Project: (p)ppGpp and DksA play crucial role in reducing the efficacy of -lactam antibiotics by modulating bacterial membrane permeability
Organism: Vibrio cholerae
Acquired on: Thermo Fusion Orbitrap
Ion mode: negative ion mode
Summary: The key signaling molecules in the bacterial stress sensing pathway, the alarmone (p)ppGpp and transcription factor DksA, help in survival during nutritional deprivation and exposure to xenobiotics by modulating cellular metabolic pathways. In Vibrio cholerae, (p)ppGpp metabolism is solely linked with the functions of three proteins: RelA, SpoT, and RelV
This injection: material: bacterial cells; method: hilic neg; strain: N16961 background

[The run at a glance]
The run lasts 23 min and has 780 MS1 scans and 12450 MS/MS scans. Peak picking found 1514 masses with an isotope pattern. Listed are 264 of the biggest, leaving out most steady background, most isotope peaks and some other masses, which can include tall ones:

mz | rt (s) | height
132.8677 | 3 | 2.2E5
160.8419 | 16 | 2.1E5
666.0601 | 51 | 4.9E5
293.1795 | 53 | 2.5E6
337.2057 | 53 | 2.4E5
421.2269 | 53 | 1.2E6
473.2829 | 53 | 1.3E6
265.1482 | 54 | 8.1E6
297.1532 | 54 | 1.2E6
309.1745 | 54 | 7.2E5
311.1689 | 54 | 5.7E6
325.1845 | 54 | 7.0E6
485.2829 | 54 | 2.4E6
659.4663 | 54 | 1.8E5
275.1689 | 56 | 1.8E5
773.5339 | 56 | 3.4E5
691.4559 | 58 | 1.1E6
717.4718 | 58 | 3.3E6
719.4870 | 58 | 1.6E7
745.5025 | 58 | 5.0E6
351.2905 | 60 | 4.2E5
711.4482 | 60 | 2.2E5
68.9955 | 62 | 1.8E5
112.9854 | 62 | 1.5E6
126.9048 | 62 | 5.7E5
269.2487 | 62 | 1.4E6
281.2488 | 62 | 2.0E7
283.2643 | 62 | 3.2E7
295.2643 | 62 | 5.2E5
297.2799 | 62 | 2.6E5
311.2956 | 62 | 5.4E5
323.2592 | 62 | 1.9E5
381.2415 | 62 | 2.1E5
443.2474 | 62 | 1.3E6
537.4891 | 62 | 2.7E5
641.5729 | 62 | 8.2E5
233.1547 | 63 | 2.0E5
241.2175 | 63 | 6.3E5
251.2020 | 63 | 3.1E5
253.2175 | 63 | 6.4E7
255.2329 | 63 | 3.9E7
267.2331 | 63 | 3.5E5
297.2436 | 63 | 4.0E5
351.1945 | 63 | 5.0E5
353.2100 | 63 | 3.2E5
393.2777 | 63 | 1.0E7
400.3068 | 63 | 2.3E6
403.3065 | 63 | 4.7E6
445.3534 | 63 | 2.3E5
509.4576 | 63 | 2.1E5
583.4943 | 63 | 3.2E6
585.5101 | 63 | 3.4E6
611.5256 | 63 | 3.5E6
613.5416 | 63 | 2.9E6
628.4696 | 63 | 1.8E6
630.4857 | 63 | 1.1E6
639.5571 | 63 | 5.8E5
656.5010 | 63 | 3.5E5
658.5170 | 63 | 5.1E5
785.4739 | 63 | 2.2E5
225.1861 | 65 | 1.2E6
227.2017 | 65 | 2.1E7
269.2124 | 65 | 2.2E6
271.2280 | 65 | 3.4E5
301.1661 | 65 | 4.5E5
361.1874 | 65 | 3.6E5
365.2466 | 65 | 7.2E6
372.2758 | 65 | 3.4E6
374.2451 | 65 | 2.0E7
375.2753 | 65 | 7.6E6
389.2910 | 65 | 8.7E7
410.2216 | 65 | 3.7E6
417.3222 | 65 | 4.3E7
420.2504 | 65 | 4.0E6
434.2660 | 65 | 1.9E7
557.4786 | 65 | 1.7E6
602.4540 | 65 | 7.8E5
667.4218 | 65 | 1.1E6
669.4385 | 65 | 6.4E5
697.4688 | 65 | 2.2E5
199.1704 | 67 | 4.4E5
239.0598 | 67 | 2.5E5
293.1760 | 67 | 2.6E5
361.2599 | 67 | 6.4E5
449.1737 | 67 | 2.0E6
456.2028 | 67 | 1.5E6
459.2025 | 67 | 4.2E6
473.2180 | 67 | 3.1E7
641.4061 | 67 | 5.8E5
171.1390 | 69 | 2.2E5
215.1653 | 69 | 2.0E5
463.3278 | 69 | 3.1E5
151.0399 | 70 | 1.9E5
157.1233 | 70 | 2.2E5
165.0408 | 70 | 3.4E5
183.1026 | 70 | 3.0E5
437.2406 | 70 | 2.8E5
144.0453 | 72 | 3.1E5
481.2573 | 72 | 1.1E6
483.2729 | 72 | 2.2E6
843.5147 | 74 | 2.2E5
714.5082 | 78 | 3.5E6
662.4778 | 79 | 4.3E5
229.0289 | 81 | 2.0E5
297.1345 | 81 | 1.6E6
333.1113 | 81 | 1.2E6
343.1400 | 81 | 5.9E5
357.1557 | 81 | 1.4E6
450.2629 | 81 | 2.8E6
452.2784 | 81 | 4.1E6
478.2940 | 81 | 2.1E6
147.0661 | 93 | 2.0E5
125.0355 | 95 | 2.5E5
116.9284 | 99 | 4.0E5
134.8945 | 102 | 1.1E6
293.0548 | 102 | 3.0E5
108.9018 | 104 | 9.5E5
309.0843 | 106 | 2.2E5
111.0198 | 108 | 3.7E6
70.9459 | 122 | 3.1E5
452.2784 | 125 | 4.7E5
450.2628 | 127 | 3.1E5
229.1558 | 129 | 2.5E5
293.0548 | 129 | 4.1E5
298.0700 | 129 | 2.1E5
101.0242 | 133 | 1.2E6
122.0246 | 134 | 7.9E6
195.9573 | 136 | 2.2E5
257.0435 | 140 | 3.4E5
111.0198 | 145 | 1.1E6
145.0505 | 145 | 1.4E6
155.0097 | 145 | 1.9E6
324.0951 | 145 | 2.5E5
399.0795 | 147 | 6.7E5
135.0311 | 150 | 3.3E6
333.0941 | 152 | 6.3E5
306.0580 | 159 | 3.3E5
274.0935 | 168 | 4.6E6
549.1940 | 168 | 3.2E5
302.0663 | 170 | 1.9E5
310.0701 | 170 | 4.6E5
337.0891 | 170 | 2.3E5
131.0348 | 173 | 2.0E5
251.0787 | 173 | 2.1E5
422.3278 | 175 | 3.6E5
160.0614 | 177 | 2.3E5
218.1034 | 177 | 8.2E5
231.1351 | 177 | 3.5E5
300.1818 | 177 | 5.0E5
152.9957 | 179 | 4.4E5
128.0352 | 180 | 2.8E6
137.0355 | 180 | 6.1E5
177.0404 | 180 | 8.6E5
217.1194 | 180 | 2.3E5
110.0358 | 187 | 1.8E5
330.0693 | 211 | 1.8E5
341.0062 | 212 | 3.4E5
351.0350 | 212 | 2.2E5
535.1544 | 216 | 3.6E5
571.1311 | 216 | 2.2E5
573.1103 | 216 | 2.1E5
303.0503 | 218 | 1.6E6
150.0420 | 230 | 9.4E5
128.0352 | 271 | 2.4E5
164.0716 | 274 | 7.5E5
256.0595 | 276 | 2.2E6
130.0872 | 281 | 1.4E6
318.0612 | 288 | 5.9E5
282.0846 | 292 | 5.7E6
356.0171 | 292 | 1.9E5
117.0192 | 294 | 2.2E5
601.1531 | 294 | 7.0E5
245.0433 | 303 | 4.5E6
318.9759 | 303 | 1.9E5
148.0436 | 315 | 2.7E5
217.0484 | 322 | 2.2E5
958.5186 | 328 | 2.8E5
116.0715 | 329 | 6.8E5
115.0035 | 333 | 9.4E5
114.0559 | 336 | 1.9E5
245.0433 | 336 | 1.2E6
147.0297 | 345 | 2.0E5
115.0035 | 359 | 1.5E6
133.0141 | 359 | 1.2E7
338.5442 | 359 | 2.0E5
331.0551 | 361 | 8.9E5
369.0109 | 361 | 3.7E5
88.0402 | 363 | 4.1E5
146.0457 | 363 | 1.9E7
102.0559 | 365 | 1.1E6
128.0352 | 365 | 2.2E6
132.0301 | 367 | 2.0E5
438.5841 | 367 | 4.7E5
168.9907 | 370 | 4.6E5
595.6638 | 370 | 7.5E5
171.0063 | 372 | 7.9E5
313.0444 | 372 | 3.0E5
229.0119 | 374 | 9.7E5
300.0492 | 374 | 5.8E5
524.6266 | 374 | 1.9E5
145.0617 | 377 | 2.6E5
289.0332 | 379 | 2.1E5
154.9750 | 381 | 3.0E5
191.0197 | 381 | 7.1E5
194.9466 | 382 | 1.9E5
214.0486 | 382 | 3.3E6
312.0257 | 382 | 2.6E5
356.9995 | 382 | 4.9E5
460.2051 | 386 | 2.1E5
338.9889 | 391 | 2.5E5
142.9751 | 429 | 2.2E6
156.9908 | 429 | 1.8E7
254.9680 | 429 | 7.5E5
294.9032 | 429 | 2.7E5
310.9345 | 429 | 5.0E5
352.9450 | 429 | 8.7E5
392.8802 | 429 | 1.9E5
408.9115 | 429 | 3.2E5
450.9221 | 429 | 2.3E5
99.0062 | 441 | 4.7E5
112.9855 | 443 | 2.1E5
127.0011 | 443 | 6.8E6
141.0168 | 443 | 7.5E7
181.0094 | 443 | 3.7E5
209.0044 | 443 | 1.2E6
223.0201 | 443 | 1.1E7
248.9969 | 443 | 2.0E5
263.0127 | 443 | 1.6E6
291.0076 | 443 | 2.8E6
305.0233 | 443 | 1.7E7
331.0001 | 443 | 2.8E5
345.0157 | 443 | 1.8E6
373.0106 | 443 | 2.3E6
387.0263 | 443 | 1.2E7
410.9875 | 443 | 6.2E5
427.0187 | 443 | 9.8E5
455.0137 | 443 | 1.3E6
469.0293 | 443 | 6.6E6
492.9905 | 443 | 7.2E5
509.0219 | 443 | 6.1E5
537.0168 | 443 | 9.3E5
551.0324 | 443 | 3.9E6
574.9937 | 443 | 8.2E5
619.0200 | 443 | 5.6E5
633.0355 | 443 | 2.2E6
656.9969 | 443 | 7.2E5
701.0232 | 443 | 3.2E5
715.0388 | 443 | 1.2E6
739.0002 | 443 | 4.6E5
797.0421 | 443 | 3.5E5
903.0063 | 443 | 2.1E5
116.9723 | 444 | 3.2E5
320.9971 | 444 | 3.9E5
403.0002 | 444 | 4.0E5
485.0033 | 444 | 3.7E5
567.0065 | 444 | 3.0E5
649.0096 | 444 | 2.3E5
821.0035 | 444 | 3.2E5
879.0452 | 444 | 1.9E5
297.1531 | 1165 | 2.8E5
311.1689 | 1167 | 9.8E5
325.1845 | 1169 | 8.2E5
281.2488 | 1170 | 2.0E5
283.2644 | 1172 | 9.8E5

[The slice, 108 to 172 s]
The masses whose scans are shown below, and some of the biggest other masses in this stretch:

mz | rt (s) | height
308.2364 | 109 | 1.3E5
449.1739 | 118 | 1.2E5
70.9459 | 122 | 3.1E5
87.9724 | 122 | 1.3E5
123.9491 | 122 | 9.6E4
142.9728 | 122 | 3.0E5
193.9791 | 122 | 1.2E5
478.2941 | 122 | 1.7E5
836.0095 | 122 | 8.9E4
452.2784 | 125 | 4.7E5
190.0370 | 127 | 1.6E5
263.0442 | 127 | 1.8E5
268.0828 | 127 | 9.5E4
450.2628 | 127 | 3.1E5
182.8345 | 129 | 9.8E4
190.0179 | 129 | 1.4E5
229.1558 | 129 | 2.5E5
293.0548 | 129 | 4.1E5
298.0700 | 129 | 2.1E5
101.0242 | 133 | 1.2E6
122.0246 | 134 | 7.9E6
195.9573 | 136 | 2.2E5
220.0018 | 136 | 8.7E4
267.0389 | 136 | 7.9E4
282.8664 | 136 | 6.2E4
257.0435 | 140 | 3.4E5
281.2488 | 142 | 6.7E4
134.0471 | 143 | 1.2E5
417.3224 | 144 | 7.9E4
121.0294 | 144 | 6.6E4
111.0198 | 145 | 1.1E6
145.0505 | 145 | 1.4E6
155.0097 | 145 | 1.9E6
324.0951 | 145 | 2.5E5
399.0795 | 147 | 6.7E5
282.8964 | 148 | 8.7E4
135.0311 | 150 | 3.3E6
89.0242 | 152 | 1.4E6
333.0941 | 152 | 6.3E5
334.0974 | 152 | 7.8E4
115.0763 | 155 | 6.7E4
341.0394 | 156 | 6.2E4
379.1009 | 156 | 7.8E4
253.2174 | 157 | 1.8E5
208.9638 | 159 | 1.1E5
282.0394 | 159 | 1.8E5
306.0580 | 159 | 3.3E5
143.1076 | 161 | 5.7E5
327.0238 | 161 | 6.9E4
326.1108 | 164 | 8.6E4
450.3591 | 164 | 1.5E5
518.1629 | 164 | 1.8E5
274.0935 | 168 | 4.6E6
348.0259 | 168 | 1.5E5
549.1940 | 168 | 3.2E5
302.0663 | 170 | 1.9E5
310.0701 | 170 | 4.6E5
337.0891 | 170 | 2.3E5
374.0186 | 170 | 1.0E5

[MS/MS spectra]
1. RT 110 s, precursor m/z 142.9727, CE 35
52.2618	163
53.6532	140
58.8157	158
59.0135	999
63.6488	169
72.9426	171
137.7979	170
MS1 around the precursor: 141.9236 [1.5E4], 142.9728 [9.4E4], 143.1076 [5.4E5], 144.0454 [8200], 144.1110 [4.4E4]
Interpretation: Likely inorganic or metal-containing ion. A better scan would help confirm this. The spectrum may be mixed.

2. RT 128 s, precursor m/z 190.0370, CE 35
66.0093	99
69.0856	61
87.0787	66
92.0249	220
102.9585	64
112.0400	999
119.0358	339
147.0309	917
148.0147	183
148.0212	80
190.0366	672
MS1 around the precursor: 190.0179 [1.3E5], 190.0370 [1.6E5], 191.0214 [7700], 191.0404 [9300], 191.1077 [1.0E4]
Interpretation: C7H4N5O2-; most likely C7H5N5O2 as [M-H]-. No structure assigned.
Fragment ions:
92.0249 C4H2N3-
119.0358 C5H3N4-
190.0366 C7H4N5O2- precursor
Chance of each structure for C7H5N5O2 [M-H]-:
2-amino-4-oxo-1H-pteridine-6-carbaldehyde, Nc1nc(=O)c2nc(C=O)cnc2[nH]1, p=43%
3,4-dihydro-1H-imidazo[1,2-a]purine-2,9-dione, O=c1[nH]c2[nH]c3nccn3c(=O)c2[nH]1, p=8%
N-(4-oxo-3H-pteridin-2-yl)formamide, O=CNc1nc(O)c2nccnc2n1 (in silico), p=3%
other, p=46%

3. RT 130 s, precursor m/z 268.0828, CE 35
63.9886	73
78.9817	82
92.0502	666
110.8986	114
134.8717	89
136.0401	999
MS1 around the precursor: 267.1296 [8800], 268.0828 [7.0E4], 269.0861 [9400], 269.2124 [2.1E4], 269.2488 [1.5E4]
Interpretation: C12H14NO6-; most likely C12H15NO6 as [M-H]-. No structure assigned.
Fragment ions:
92.0502 C6H6N-
136.0401 C7H6NO2-
Chance of each structure for C12H15NO6 [M-H]-:
Nc1ccccc1C(=O)OC1OC(CO)C(O)C1O, p=22%
Benaxibine, O=C(O)c1ccc(NC2OCC(O)C(O)C2O)cc1, p=12%
other, p=66%

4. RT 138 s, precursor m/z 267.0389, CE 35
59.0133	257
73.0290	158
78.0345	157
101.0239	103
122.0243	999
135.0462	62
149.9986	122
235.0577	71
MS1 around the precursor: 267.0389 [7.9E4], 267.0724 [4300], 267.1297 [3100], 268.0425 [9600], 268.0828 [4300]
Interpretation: Tentative formulas, best first: C7H12N2O7P-, score 0.87. The first would be C7H13N2O7P as [M-H]-. Under C7H12N2O7P-: assigned product ions: 122.0243 C6H4NO2-, 101.0239 C4H5O3-, 78.0345 C5H4N-, 73.0290 C3H5O2-, 59.0133 C2H3O2-. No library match.

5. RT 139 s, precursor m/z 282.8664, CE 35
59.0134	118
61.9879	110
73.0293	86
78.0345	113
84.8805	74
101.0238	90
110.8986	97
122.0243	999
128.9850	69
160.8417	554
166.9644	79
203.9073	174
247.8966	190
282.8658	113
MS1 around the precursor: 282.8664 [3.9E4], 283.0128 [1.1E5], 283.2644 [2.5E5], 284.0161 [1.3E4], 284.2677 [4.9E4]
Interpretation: No formula scored well. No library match. The spectrum may be mixed.

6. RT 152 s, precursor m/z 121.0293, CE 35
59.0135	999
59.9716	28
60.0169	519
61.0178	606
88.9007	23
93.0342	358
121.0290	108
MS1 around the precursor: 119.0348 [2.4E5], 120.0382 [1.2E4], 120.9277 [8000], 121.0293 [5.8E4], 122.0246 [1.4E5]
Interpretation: C7H5O2-; most likely C7H6O2 as [M-H]-. No structure assigned.

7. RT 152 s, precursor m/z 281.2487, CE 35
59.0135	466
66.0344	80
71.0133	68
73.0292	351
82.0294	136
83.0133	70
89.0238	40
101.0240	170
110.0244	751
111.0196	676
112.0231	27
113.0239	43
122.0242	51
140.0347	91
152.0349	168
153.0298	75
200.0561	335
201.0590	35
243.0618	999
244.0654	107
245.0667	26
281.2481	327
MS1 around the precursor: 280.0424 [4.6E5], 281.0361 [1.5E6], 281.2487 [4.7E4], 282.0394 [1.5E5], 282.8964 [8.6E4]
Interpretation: No formula scored well. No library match. The spectrum may be mixed.

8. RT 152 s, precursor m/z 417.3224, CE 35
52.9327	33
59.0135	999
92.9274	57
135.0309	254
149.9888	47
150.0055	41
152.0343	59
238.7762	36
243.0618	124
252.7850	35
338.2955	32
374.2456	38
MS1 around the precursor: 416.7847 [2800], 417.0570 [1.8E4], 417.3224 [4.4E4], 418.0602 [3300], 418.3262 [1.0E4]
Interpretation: Tentative formulas, best first: C23H45O6-, score 0.50. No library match.

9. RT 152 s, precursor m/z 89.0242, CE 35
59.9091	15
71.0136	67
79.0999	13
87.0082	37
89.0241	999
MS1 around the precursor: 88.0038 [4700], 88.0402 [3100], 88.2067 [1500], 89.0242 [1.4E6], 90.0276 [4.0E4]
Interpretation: Ion formula probably C3H5O3-.
Fragment ions:
71.0136 C3H3O2-
89.0241 C3H5O3- precursor
Chance of each structure for C3H6O3 [M-H]-:
Lactic acid, CC(O)C(=O)O, p=16%
Dihydroxyacetone, O=C(CO)CO, p=9%
other, p=75%

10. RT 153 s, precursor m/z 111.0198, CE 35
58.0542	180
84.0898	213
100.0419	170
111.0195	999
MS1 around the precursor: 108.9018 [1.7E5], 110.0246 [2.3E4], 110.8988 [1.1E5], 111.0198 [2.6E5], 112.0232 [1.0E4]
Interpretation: The ion is C4H3N2O2-. May be an in-source fragment.

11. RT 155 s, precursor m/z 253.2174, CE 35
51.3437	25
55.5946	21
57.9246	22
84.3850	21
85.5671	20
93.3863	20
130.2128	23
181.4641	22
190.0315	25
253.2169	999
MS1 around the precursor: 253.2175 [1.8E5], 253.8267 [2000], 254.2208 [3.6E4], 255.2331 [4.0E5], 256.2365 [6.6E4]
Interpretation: Ion formula probably C16H29O2-. A better scan would help confirm this.

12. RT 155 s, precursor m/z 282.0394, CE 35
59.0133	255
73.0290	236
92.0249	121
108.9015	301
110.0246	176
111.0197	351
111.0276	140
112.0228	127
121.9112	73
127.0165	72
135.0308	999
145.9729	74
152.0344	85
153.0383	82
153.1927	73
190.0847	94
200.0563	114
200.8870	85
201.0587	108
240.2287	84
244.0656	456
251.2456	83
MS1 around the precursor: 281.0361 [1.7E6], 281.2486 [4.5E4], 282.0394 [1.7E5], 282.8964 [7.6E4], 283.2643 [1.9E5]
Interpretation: No formula scored well. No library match.

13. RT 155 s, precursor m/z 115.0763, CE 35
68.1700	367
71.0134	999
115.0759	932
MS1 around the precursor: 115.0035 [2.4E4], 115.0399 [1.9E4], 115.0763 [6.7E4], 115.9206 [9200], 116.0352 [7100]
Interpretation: C6H11O2-; most likely C6H12O2 as [M-H]-. No structure assigned. A better scan would help confirm this.
Fragment ions:
71.0134 C3H3O2-
115.0759 C6H11O2- precursor

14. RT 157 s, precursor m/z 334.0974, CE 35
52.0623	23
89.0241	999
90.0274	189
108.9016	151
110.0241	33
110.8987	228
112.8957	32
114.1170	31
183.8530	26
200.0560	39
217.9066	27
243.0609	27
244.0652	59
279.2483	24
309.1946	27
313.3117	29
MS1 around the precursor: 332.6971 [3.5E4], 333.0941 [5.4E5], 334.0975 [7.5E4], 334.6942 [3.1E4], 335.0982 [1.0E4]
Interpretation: Tentative formulas, best first: C13H22NO5P2-, score 0.08. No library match.

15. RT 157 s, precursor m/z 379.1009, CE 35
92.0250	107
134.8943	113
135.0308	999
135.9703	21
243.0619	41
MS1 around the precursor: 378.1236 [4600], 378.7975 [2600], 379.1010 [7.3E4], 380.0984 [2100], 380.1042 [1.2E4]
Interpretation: No formula scored well. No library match.

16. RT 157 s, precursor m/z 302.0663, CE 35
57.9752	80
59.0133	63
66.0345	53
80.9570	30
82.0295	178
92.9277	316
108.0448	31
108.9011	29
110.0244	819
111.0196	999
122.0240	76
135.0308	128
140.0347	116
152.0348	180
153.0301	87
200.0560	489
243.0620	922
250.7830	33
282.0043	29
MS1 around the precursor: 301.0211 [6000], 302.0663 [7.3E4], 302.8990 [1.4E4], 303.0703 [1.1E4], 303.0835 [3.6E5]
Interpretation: [M+Cl]- of C10H13N5O4; a weak lead is Adenosine, Nc1ncnc2c1ncn2C1OC(CO)C(O)C1O or something close to it. This ion alone may not settle the call.
Fragment ions:
59.0133 C2H3O2-
66.0345 C4H4N-
82.0295 C4H4NO-
110.0244 C5H4NO2-
111.0196 C4H3N2O2-
135.0308 C5H3N4O-
153.0301 C6H5N2O3-

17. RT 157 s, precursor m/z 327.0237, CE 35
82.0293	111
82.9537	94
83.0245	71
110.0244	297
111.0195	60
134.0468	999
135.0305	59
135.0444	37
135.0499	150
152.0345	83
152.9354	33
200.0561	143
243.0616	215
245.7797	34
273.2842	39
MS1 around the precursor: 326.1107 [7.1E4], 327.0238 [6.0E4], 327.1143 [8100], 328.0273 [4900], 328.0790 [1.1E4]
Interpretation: No formula scored well. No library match.

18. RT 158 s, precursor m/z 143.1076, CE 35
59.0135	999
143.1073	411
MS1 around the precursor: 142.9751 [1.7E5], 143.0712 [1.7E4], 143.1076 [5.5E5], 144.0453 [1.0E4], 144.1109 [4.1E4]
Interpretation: C8H15O2-; most likely C8H16O2 as [M-H]-. No structure assigned. A better scan would help confirm this.
Fragment ions:
59.0135 C2H3O2-
143.1073 C8H15O2- precursor
Chance of each structure for C8H16O2 [M-H]-:
Hexyl acetate, CCCCCCOC(C)=O, p=22%
other, p=78%

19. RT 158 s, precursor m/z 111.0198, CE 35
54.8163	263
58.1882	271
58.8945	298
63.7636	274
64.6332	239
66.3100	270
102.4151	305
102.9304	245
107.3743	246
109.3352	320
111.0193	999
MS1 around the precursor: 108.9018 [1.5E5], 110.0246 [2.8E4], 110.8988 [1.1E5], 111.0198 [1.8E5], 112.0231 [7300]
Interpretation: The ion is C4H3N2O2-. A better scan would help confirm this. Much of the strong signal is not assigned to this ion.

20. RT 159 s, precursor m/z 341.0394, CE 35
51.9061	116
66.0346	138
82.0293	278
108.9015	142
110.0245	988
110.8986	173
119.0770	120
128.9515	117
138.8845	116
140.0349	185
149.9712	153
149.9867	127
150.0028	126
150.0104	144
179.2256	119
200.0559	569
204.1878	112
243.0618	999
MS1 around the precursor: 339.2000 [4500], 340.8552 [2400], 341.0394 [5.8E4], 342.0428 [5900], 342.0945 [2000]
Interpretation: Precursor loses H3PO4 to 243.0618. Tentative formulas, best first: C9H14N2O10P-, score 0.90. The first would be C9H15N2O10P as [M-H]-. Under C9H14N2O10P-: fragment formulas: 243.0618 C9H11N2O6-, 200.0559 C8H10NO5-, 140.0349 C6H6NO3-, 110.0245 C5H4NO2-, 82.0293 C4H4NO-, 66.0346 C4H4N-. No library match.

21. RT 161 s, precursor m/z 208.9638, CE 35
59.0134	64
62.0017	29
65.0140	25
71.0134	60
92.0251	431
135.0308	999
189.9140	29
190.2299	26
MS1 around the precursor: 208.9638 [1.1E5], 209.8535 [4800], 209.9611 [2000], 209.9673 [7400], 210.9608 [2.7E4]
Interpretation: No formula scored well. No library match.

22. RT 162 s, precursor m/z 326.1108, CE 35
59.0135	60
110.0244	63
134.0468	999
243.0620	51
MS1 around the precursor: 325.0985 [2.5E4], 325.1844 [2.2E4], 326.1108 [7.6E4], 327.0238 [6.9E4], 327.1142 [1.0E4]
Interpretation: Likely Adenosine, Nc1ncnc2c1ncn2C1OC(CO)C(O)C1O (C10H13N5O4, [M+CH3COO]-). Class: Purine nucleosides.
Fragment ions:
59.0135 C2H3O2-
110.0244 C5H4NO2-
134.0468 C5H4N5- deprotonated adenine
243.0620 C9H11N2O6-
Chance of each structure for C10H13N5O4 [M+CH3COO]-:
Adenosine, Nc1ncnc2c1ncn2C1OC(CO)C(O)C1O, p=71%
other, p=29%

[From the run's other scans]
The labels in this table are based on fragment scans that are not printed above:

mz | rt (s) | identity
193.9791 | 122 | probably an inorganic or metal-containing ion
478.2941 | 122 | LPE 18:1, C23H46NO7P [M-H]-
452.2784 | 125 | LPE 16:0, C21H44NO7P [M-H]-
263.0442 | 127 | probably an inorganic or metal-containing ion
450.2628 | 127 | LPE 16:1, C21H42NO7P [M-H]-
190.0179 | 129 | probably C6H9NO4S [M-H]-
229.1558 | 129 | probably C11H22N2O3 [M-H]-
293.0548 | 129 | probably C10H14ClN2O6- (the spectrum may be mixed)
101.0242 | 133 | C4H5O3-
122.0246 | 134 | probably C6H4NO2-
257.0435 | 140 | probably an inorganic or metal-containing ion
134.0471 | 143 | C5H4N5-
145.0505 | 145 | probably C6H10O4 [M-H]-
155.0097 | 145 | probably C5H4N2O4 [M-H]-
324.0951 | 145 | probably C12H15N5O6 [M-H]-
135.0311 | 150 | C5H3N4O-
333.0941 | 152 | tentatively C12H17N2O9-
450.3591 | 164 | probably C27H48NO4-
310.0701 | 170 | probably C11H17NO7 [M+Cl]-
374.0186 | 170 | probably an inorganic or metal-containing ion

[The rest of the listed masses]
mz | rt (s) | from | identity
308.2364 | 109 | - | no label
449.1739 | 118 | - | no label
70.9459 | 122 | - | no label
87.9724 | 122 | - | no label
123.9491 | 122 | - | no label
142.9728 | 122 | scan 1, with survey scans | probably an isotope peak of 140.9757
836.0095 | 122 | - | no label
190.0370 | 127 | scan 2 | probably C7H5N5O2 [M-H]-
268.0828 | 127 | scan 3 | probably C12H15NO6 [M-H]-
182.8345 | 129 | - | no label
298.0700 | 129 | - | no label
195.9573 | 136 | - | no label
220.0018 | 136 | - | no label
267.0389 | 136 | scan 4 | no label
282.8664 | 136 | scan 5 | no label
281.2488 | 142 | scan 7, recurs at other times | no label (perhaps background, or a peak's tail)
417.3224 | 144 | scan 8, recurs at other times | no label (perhaps background, or a peak's tail)
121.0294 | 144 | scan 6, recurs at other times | probably C7H6O2 [M-H]- (perhaps background, or a peak's tail)
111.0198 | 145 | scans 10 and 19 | probably C4H3N2O2-
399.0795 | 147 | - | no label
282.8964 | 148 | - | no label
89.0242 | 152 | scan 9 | tentatively C3H5O3-
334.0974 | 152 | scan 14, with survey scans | probably an isotope peak of 333.0941
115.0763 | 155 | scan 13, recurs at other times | probably C6H12O2 [M-H]- (perhaps background, or a peak's tail)
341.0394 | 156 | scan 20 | no label
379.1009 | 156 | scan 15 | no label
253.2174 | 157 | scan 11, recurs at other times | tentatively C16H29O2- (perhaps background, or a peak's tail)
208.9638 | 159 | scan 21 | no label
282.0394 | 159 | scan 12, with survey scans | probably an isotope peak of 279.0392
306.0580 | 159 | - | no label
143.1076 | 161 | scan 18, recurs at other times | probably C8H16O2 [M-H]- (perhaps background, or a peak's tail)
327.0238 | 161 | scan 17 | no label
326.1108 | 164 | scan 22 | likely Adenosine, C10H13N5O4 [M+CH3COO]-
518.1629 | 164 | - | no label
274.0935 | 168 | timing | probably [M-H]- of the molecule that gives 310.0701 (C11H17NO7)
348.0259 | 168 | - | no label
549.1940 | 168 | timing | probably [2M-H]- of the molecule that gives 310.0701 (C11H17NO7)
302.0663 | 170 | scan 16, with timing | probably [M+Cl]- of the molecule that gives 326.1108 (likely Adenosine)
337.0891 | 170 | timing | probably [M+NO3]- of the molecule that gives 310.0701 (C11H17NO7)

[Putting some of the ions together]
- At 164 s, 2 masses probably come from one molecule, likely Adenosine (C10H13N5O4): 326.1108 [M+CH3COO]- and 302.0663 [M+Cl]-.
- At 170 s, 4 masses probably come from one molecule, C11H17NO7: 310.0701 [M+Cl]-, 274.0935 [M-H]-, 337.0891 [M+NO3]- and 549.1940 [2M-H]-.